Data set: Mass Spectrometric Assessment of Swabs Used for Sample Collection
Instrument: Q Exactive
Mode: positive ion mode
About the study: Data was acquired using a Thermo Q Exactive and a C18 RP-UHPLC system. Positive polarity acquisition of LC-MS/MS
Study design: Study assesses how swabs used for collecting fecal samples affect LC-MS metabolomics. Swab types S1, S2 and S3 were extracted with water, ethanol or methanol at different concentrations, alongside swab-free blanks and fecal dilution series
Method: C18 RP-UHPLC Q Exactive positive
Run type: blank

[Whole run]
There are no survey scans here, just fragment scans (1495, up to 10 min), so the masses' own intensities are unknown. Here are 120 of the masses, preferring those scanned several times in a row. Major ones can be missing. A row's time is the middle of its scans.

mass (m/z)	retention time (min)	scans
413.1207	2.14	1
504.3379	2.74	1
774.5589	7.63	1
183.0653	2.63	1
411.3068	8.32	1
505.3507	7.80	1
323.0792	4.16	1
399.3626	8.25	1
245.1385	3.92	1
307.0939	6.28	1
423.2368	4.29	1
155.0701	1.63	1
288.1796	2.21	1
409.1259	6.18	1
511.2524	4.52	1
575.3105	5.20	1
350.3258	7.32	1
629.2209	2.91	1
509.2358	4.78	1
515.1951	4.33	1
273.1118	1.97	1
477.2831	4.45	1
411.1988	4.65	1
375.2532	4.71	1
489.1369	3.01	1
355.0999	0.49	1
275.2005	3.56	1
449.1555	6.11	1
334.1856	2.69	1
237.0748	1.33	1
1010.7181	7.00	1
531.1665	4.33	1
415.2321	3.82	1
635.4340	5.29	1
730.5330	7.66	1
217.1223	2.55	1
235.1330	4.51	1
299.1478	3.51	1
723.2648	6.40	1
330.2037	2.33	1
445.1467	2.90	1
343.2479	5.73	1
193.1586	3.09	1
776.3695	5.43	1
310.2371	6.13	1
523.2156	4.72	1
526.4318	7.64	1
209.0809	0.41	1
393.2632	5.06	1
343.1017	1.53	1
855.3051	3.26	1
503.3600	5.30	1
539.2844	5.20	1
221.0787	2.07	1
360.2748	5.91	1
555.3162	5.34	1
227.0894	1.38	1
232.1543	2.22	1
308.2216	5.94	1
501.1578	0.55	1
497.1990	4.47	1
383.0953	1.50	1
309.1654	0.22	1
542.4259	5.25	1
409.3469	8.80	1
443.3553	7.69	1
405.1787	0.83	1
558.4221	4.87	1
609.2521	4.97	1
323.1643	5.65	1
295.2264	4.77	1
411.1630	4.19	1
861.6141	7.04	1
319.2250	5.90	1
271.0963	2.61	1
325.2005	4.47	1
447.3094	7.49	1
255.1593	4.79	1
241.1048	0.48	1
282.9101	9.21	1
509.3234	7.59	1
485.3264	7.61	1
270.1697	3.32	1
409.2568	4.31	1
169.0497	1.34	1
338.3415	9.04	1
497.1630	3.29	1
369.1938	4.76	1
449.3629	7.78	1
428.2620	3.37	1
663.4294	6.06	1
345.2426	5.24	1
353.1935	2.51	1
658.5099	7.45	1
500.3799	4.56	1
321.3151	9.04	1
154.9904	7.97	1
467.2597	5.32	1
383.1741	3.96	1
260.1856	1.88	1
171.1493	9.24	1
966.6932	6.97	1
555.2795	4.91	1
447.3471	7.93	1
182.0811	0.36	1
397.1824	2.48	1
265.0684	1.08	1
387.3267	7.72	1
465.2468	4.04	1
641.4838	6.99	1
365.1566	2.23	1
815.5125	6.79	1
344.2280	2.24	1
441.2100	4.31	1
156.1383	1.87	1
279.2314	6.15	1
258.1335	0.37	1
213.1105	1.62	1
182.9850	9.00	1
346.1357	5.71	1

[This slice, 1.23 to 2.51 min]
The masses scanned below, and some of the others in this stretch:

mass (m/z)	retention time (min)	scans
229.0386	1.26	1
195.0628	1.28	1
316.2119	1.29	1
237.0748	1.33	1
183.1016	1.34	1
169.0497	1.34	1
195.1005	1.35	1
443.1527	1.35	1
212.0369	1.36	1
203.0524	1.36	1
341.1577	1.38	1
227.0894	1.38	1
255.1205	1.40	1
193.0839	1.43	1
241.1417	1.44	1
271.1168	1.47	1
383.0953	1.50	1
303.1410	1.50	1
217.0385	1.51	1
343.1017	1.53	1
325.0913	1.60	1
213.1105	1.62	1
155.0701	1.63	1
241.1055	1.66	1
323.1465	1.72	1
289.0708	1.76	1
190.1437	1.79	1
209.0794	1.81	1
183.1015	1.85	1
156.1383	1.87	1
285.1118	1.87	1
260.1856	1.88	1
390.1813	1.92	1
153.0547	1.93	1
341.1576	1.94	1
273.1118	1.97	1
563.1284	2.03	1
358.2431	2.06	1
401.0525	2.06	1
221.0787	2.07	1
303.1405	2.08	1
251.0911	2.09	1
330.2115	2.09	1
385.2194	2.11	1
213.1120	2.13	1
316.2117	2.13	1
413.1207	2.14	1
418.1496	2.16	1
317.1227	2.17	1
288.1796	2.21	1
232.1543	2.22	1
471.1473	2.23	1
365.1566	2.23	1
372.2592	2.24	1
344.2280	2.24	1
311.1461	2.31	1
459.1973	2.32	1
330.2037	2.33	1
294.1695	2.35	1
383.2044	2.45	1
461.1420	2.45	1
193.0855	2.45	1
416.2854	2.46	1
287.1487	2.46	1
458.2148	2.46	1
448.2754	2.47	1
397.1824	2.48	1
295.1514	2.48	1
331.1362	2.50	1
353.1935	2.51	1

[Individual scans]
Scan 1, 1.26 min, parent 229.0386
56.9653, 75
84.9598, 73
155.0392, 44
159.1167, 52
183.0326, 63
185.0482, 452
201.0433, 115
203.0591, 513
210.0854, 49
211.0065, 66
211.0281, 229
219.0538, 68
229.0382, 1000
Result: Reads as metal adduct ion.

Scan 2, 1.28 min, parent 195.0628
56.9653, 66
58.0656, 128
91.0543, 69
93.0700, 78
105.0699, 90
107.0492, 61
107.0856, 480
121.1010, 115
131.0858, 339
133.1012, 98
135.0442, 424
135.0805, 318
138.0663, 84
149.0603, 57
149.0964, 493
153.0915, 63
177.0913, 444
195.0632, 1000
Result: Ion formula probably C8H12NaO4+. The call may need more than this one scan.

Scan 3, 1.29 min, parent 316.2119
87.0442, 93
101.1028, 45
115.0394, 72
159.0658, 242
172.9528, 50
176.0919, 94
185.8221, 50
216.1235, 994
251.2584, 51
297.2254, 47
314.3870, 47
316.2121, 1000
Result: [M+H]+ of C16H29NO5; best candidate, uncertain: COC(=O)CCC(=O)OCCN1C(C)(C)CC(O)CC1(C)C.
Assigned peaks:
m/z 87.0442 C4H7O2+
m/z 115.0394 C5H7O3+
m/z 159.0658 C7H11O4+
m/z 176.0919 C7H14NO4+
m/z 216.1235 C10H18NO4+
m/z 316.2121 C16H30NO5+ (precursor)
Chance of each structure for C16H29NO5 [M+H]+:
COC(=O)CCC(=O)OCCN1C(C)(C)CC(O)CC1(C)C 0.62
C=C(CC(=O)OC)OOCCN1C(C)(C)CC(O)CC1(C)C 0.06
COC(=O)CCC(=O)OCCN1C(C)(C)CCC(O)C1(C)C 0.03
none of these 0.29

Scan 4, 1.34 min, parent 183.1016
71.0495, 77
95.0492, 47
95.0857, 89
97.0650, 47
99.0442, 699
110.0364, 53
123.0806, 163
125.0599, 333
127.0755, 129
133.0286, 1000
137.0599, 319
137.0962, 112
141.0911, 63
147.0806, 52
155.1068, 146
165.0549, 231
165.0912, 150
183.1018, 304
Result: C10H15O3+; most likely C10H14O3 as [M+H]+. No structure assigned.
Assigned peaks:
m/z 71.0495 C4H7O+
m/z 95.0492 C6H7O+
m/z 95.0857 C7H11+
m/z 97.0650 C6H9O+
m/z 99.0442 C5H7O2+
m/z 123.0806 C8H11O+
m/z 125.0599 C7H9O2+
m/z 127.0755 C7H11O2+
m/z 137.0599 C8H9O2+
m/z 137.0962 C9H13O+
m/z 141.0911 C8H13O2+
m/z 147.0806 C10H11O+
m/z 155.1068 C9H15O2+
m/z 165.0912 C10H13O2+
m/z 183.1018 C10H15O3+ (precursor)

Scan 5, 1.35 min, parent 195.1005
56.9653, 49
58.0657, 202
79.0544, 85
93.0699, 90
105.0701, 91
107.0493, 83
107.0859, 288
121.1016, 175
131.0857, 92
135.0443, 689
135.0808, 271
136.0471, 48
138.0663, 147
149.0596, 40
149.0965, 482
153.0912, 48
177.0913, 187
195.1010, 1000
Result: C11H15O3+; most likely C11H14O3 as [M+H]+. No structure assigned.
Assigned peaks:
m/z 79.0544 C6H7+
m/z 93.0699 C7H9+
m/z 105.0701 C8H9+
m/z 107.0493 C7H7O+
m/z 107.0859 C8H11+
m/z 121.1016 C9H13+
m/z 131.0857 C10H11+
m/z 135.0443 C8H7O2+
m/z 135.0808 C9H11O+
m/z 149.0596 C9H9O2+
m/z 149.0965 C10H13O+
m/z 153.0912 C9H13O2+
m/z 177.0913 C11H13O2+
m/z 195.1010 C11H15O3+ (precursor)
Chance of each structure for C11H14O3 [M+H]+:
Galiellalactone, CC1C=C2C(=O)OC3CCC(C1)C23O 0.18
Dehydrololiolide, (R)-, CC1(C)CC(=O)CC2(C)OC(=O)C=C12 0.06
4a,5-dimethyl-4,5,6,7-tetrahydroisochromene-1,3-dione, CC1CCC=C2C(=O)OC(=O)CC21C 0.04
8-methyl-2-oxatricyclo[6.3.0.01,5]undecane-3,9-dione, CC12CCC3CC(=O)OC31CCC2=O 0.03
none of these 0.69

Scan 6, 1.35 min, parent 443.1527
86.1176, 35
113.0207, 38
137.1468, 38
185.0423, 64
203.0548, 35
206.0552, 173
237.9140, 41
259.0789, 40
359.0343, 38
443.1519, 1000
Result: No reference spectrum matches. Formula candidates: C18H28NaO11+, score 0.49.

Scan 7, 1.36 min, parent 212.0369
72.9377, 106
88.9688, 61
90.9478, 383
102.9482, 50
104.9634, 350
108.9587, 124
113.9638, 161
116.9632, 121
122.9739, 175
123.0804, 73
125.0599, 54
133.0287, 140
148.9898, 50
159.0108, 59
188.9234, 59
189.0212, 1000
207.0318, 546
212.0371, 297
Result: Probably not a sample metabolite as such: iron adduct ion, FeC8H14NO2+.

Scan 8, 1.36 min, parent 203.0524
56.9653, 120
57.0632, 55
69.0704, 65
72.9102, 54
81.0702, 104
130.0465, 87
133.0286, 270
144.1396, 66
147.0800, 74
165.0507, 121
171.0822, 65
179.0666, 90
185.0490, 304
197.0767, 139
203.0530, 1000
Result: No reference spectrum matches. Formula: undetermined.

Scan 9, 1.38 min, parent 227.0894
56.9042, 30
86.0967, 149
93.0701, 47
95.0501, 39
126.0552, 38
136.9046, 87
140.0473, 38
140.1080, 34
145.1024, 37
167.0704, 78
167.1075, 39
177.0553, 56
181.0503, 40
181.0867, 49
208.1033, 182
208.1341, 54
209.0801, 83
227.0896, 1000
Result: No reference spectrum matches. Formula: undetermined. Neutral losses: H2O to 209.0801.

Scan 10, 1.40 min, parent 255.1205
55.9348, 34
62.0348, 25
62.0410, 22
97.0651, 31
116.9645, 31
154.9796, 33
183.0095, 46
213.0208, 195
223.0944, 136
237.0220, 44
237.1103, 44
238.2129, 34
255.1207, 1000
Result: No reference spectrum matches. Formula: undetermined. Neutral losses: H2O to 237.1103, CH4O to 223.0944. By mass alone: 97.0651 C6H9O+.

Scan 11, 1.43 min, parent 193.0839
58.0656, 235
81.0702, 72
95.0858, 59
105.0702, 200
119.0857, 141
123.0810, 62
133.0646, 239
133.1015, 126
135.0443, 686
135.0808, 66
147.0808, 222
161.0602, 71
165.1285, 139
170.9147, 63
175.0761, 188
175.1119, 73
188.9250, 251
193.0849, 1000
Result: Ion formula probably C9H14NaO3+. The call may need more than this one scan.

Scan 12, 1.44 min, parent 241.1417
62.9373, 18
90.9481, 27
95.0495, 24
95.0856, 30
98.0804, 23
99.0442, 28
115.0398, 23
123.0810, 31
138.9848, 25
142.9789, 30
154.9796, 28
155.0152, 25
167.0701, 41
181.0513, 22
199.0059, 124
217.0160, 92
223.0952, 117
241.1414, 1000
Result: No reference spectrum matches. Formula: undetermined. By mass alone: 99.0442 C5H7O2+, 95.0856 C7H11+.

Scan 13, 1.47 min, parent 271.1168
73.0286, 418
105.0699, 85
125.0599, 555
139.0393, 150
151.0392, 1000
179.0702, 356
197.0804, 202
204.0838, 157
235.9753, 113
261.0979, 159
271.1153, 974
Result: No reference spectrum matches. Formula candidates: C13H19O6+, score 0.57. If right, neutral C13H18O6, [M+H]+. Assuming C13H19O6+: assigned product ions: 197.0804 C10H13O4+, 179.0702 C10H11O3+, 151.0392 C8H7O3+, 139.0393 C7H7O3+, 125.0599 C7H9O2+, 105.0699 C8H9+, 73.0286 C3H5O2+. Neutral losses: C6H10O4 to 125.0599.

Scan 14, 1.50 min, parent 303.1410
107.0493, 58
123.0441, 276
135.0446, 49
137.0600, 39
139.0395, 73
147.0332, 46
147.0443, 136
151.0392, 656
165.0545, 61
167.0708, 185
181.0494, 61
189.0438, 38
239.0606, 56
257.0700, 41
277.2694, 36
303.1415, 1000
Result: Ion formula probably C12H24NaO7+. Another ion of the same compound would help confirm this.
Assigned peaks:
m/z 107.0493 C7H7O+
m/z 123.0441 C7H7O2+
m/z 135.0446 C8H7O2+
m/z 137.0600 C8H9O2+
m/z 139.0395 C7H7O3+
m/z 147.0443 C9H7O2+
m/z 151.0392 C8H7O3+
m/z 165.0545 C9H9O3+
m/z 167.0708 C9H11O3+
m/z 303.1415 C12H24NaO7+ (precursor)

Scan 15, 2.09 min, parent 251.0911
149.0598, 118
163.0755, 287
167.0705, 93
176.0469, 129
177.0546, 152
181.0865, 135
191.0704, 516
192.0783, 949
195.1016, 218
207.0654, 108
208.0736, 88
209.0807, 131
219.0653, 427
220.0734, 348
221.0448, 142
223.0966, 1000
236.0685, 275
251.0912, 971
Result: Composition C13H15O5+; not identified further.
Assigned peaks:
m/z 149.0598 C9H9O2+
m/z 163.0755 C10H11O2+
m/z 167.0705 C9H11O3+
m/z 176.0469 C10H8O3+•
m/z 177.0546 C10H9O3+
m/z 181.0865 C10H13O3+
m/z 191.0704 C11H11O3+
m/z 192.0783 C11H12O3+•
m/z 195.1016 C11H15O3+
m/z 207.0654 C11H11O4+
m/z 209.0807 C11H13O4+
m/z 219.0653 C12H11O4+
m/z 220.0734 C12H12O4+•
m/z 221.0448 C11H9O5+
m/z 223.0966 C12H15O4+
m/z 236.0685 C12H12O5+•
m/z 251.0912 C13H15O5+ (precursor)

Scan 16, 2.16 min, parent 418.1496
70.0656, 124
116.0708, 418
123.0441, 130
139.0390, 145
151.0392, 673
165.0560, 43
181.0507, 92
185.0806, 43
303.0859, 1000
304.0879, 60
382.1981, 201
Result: C21H24NO8+; most likely C21H23NO8 as [M+H]+. No structure assigned. Class: Flavonoids.
Assigned peaks:
m/z 70.0656 C4H8N+
m/z 116.0708 C5H10NO2+
m/z 123.0441 C7H7O2+
m/z 139.0390 C7H7O3+
m/z 151.0392 C8H7O3+
m/z 181.0507 C9H9O4+
m/z 185.0806 C9H13O4+
m/z 303.0859 C16H15O6+
Chance of each structure for C21H23NO8 [M+H]+:
O=C(O)C1CCCN1Cc1c(O)cc(O)c2c1OC(c1ccc(O)c(O)c1)C(O)C2 (in silico) 0.17
none of these 0.83

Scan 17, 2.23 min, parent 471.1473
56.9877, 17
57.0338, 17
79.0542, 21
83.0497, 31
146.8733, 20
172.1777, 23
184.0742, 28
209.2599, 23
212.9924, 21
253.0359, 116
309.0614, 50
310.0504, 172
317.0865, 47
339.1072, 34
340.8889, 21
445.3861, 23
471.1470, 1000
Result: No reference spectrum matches. Formula: undetermined. By mass alone: 83.0497 C5H7O+, 79.0542 C6H7+, 57.0338 C3H5O+.

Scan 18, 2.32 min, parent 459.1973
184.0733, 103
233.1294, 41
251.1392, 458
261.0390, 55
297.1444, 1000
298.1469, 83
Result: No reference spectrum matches. Formula: undetermined. Neutral losses: C6H10O5 to 297.1444.

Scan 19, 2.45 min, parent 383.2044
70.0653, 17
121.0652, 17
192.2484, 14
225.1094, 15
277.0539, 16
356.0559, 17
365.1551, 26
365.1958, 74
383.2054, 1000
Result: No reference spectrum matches. Formula: undetermined. By mass alone: 121.0652 C8H9O+, 70.0653 C4H8N+.

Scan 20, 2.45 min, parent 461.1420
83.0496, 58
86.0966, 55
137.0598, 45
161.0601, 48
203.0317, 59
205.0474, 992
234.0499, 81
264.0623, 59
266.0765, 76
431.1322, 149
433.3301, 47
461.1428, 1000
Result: C21H26NaO10+; most likely C21H26O10 as [M+Na]+. No structure assigned.
Assigned peaks:
m/z 83.0496 C5H7O+
m/z 137.0598 C8H9O2+
m/z 161.0601 C10H9O2+
m/z 203.0317 C9H8NaO4+
m/z 205.0474 C9H10NaO4+
m/z 431.1322 C20H24NaO9+
m/z 461.1428 C21H26NaO10+ (precursor)
Chance of each structure for C21H26O10 [M+Na]+:
COc1cc(C(O)C(CO)Oc2c(OC)cc(C(=O)C(O)CO)cc2OC)ccc1O (in silico) 0.16
none of these 0.84

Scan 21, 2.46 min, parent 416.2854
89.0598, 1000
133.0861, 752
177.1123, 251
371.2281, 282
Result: C18H42NO9+; most likely C18H38O9 as [M+NH4]+. No structure assigned. Class: Organooxygen compounds.
Assigned peaks:
m/z 89.0598 C4H9O2+
m/z 133.0861 C6H13O3+
m/z 177.1123 C8H17O4+
m/z 371.2281 C16H35O9+
Chance of each structure for C18H38O9 [M+NH4]+:
3,6,9,12,15,18,21,24-octaoxahexacosan-1-ol, CCOCCOCCOCCOCCOCCOCCOCCOCCO 0.41
none of these 0.59

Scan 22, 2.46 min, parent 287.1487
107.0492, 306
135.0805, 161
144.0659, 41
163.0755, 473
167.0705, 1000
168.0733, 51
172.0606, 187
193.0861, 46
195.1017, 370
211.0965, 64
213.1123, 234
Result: [M+H]+ of C14H22O6; best candidate, uncertain: COc1cc(CCCO)cc(OC)c1OC(CO)CO. Class: Benzene and substituted derivatives.
Assigned peaks:
m/z 107.0492 C7H7O+
m/z 135.0805 C9H11O+
m/z 167.0705 C9H11O3+
m/z 193.0861 C11H13O3+
m/z 195.1017 C11H15O3+
m/z 211.0965 C11H15O4+
m/z 213.1123 C11H17O4+
Chance of each structure for C14H22O6 [M+H]+:
COc1cc(CCCO)cc(OC)c1OC(CO)CO 0.67
none of these 0.33

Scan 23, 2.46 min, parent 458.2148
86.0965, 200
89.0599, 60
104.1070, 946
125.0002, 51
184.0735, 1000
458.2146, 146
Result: Tentatively the lipid LPC 10:1;O3 (C18H36NO10P, [M+H]+).
Assigned peaks:
m/z 86.0965 C5H12N+
m/z 89.0599 C4H9O2+
m/z 104.1070 C5H14NO+
m/z 125.0002 C2H6O4P+
m/z 184.0735 C5H15NO4P+
m/z 458.2146 C18H37NO10P+ (precursor)

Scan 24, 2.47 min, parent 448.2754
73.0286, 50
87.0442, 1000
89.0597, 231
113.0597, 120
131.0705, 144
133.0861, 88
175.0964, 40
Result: Ion formula probably C18H42NO11+.
Assigned peaks:
m/z 73.0286 C3H5O2+
m/z 87.0442 C4H7O2+
m/z 89.0597 C4H9O2+
m/z 113.0597 C6H9O2+
m/z 131.0705 C6H11O3+
m/z 133.0861 C6H13O3+
m/z 175.0964 C8H15O4+

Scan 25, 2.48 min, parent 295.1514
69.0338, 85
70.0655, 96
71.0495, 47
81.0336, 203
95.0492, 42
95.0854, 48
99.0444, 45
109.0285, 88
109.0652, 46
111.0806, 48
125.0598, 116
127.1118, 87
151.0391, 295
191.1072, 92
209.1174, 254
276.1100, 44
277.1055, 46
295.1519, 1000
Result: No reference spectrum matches. Formula: undetermined. By mass alone: 127.1118 C8H15O+, 125.0598 C7H9O2+, 111.0806 C7H11O+, 109.0652 C7H9O+, 99.0444 C5H7O2+, 95.0854 C7H11+, 95.0492 C6H7O+, 81.0336 C5H5O+, 71.0495 C4H7O+, 70.0655 C4H8N+, 69.0338 C4H5O+.

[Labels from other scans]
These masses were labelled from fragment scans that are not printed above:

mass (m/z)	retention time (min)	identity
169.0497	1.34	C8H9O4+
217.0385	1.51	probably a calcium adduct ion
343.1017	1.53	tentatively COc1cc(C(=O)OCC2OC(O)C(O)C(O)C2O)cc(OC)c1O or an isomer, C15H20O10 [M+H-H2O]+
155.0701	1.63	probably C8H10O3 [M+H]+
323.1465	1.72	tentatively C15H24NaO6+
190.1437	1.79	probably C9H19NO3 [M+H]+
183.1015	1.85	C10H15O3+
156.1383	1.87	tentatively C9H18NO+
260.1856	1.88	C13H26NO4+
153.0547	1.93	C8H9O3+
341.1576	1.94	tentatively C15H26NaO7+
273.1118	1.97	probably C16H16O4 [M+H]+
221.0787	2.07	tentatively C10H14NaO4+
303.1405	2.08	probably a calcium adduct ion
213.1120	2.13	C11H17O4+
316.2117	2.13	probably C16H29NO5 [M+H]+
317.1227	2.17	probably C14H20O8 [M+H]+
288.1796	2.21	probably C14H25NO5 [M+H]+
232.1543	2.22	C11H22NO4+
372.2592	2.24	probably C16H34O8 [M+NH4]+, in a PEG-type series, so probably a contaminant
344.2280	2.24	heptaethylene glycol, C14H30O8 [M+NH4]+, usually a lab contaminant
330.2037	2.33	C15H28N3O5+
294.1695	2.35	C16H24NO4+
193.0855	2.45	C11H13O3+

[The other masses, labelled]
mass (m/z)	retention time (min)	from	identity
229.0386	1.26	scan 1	probably a metal adduct ion
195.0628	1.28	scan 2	tentatively C8H12NaO4+
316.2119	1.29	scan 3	tentatively COC(=O)CCC(=O)OCCN1C(C)(C)CC(O)CC1(C)C, C16H29NO5 [M+H]+, usually a lab contaminant
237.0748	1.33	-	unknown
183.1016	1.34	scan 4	probably C10H14O3 [M+H]+
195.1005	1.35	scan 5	probably C11H14O3 [M+H]+
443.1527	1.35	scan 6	unknown
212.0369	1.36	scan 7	probably an iron adduct ion
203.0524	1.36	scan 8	unknown
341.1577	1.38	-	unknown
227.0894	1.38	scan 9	unknown
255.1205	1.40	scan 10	unknown
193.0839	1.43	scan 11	tentatively C9H14NaO3+
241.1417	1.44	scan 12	unknown
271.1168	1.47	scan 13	unknown
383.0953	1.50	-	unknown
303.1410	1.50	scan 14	tentatively C12H24NaO7+
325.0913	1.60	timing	probably [M+H-2H2O]+ of the molecule that gives 343.1017 (tentatively COc1cc(C(=O)OCC2OC(O)C(O)C(O)C2O)cc(OC)c1O or an isomer)
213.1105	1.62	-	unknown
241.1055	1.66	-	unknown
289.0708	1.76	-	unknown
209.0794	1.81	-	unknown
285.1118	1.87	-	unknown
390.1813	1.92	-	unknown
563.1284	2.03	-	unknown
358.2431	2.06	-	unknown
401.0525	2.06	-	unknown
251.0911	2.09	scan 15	C13H15O5+
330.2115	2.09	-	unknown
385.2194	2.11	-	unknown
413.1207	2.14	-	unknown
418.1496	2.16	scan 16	probably C21H23NO8 [M+H]+
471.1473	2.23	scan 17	unknown
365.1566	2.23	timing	probably [M+K]+ of the molecule that gives 344.2280 (heptaethylene glycol), usually a lab contaminant
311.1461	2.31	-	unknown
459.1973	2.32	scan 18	unknown
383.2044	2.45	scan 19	unknown
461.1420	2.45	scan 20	probably C21H26O10 [M+Na]+
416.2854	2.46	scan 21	probably C18H38O9 [M+NH4]+, in a PEG-type series, so probably a contaminant
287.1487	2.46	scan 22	tentatively COc1cc(CCCO)cc(OC)c1OC(CO)CO, C14H22O6 [M+H]+
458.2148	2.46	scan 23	tentatively LPC 10:1;O3, C18H36NO10P [M+H]+
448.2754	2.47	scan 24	tentatively C18H42NO11+
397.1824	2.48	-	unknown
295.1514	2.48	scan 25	unknown
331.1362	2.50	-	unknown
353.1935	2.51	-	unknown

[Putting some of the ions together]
- At 1.53 min, 2 masses probably come from one molecule, tentatively COc1cc(C(=O)OCC2OC(O)C(O)C(O)C2O)cc(OC)c1O or an isomer (C15H20O10): 343.1017 [M+H-H2O]+ and 325.0913 [M+H-2H2O]+.
- At 2.24 min, 2 masses probably come from one molecule, heptaethylene glycol (C14H30O8), usually a lab contaminant: 344.2280 [M+NH4]+ and 365.1566 [M+K]+.